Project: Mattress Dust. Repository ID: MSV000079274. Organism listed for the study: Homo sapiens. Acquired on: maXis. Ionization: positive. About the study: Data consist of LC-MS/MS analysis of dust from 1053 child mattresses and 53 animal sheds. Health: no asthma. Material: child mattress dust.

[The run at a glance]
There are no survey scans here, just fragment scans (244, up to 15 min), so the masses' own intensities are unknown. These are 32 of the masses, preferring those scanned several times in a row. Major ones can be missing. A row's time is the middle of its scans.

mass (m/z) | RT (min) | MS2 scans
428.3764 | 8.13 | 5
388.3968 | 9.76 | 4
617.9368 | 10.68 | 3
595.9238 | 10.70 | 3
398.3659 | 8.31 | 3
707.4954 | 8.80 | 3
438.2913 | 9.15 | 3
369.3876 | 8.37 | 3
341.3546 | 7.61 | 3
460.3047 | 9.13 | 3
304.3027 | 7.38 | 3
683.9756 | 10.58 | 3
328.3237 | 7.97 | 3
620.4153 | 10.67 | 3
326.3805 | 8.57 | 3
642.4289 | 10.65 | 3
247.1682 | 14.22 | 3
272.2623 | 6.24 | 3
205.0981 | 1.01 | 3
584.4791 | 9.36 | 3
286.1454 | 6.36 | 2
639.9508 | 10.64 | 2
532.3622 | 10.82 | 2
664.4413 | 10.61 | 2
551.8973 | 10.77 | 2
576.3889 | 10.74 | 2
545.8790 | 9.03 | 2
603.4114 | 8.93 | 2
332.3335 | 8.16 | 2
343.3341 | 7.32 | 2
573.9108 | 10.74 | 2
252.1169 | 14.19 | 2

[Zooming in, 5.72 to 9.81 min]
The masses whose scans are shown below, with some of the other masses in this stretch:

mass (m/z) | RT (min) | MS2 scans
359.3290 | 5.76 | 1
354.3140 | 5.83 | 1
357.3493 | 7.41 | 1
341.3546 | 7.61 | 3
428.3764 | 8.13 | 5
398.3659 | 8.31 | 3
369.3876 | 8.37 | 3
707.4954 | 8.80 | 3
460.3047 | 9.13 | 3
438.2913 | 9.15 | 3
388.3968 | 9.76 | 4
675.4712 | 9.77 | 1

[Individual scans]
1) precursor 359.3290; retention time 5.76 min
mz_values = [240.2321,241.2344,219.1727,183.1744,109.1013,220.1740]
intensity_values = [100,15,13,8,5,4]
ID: Likely CCCCCCCCCCCC(=O)NCCC[N+](C)(C)CC(O)CO or a close isomer (C20H43N2O3, [M]+). Likely class: Fatty Acyls.
Fragment ions:
  m/z 109.1013 C8H13+
  m/z 183.1744 C12H23O+
  m/z 219.1727 C10H23N2O3+
  m/z 240.2321 C15H30NO+

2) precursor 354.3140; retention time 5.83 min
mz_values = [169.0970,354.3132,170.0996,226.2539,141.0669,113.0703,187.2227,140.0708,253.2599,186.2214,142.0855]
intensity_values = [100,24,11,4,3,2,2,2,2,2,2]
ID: Likely N-[3-(dodecylamino)propyl]-5-oxopyrrolidine-2-carboxamide, CCCCCCCCCCCCNCCCNC(=O)C1CCC(=O)N1 or a close isomer (C20H39N3O2, [M+H]+). Likely class: Carboxylic acids and derivatives.
Fragment ions:
  m/z 169.0970 C8H13N2O2+
  m/z 354.3132 C20H40N3O2+ precursor

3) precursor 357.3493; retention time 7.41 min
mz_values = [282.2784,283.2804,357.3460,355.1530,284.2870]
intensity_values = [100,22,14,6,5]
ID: Tentative composition C21H45N2O2+.
Fragment ions:
  m/z 282.2784 C18H36NO+ (loss of C3H9NO)
  m/z 357.3460 C21H45N2O2+ precursor

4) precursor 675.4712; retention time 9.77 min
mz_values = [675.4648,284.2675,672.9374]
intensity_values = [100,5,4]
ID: Tentatively CCCCCCCCCCCCCCCC(=O)OCCOCCOCCOCCOCCOCCOCCOCCOCCO or a related isomer (C34H68O11, [M+Na]+). Likely class: Fatty Acyls. This ion alone may not settle the call.

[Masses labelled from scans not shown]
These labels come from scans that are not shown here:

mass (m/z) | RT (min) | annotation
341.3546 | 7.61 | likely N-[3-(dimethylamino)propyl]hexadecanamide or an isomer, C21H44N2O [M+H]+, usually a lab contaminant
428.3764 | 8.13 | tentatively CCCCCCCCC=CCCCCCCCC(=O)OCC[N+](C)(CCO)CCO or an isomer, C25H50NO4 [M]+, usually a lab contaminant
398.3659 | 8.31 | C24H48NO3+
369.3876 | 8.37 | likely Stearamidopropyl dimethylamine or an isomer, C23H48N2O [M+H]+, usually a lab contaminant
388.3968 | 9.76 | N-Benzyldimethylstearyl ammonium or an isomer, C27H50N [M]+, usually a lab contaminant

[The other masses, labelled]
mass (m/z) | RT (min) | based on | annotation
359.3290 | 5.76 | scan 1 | likely CCCCCCCCCCCC(=O)NCCC[N+](C)(C)CC(O)CO or an isomer, C20H43N2O3 [M]+, usually a lab contaminant
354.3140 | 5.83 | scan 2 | likely N-[3-(dodecylamino)propyl]-5-oxopyrrolidine-2-carboxamide or an isomer, C20H39N3O2 [M+H]+, usually a lab contaminant
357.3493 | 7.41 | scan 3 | tentatively C21H45N2O2+
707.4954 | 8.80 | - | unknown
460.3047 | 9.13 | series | probably an ethoxylated polymer, one of a series with steps of C2H4O
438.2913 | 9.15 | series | probably an ethoxylated polymer, one of a series with steps of C2H4O
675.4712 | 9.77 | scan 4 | tentatively CCCCCCCCCCCCCCCC(=O)OCCOCCOCCOCCOCCOCCOCCOCCOCCO or an isomer, C34H68O11 [M+Na]+, usually a lab contaminant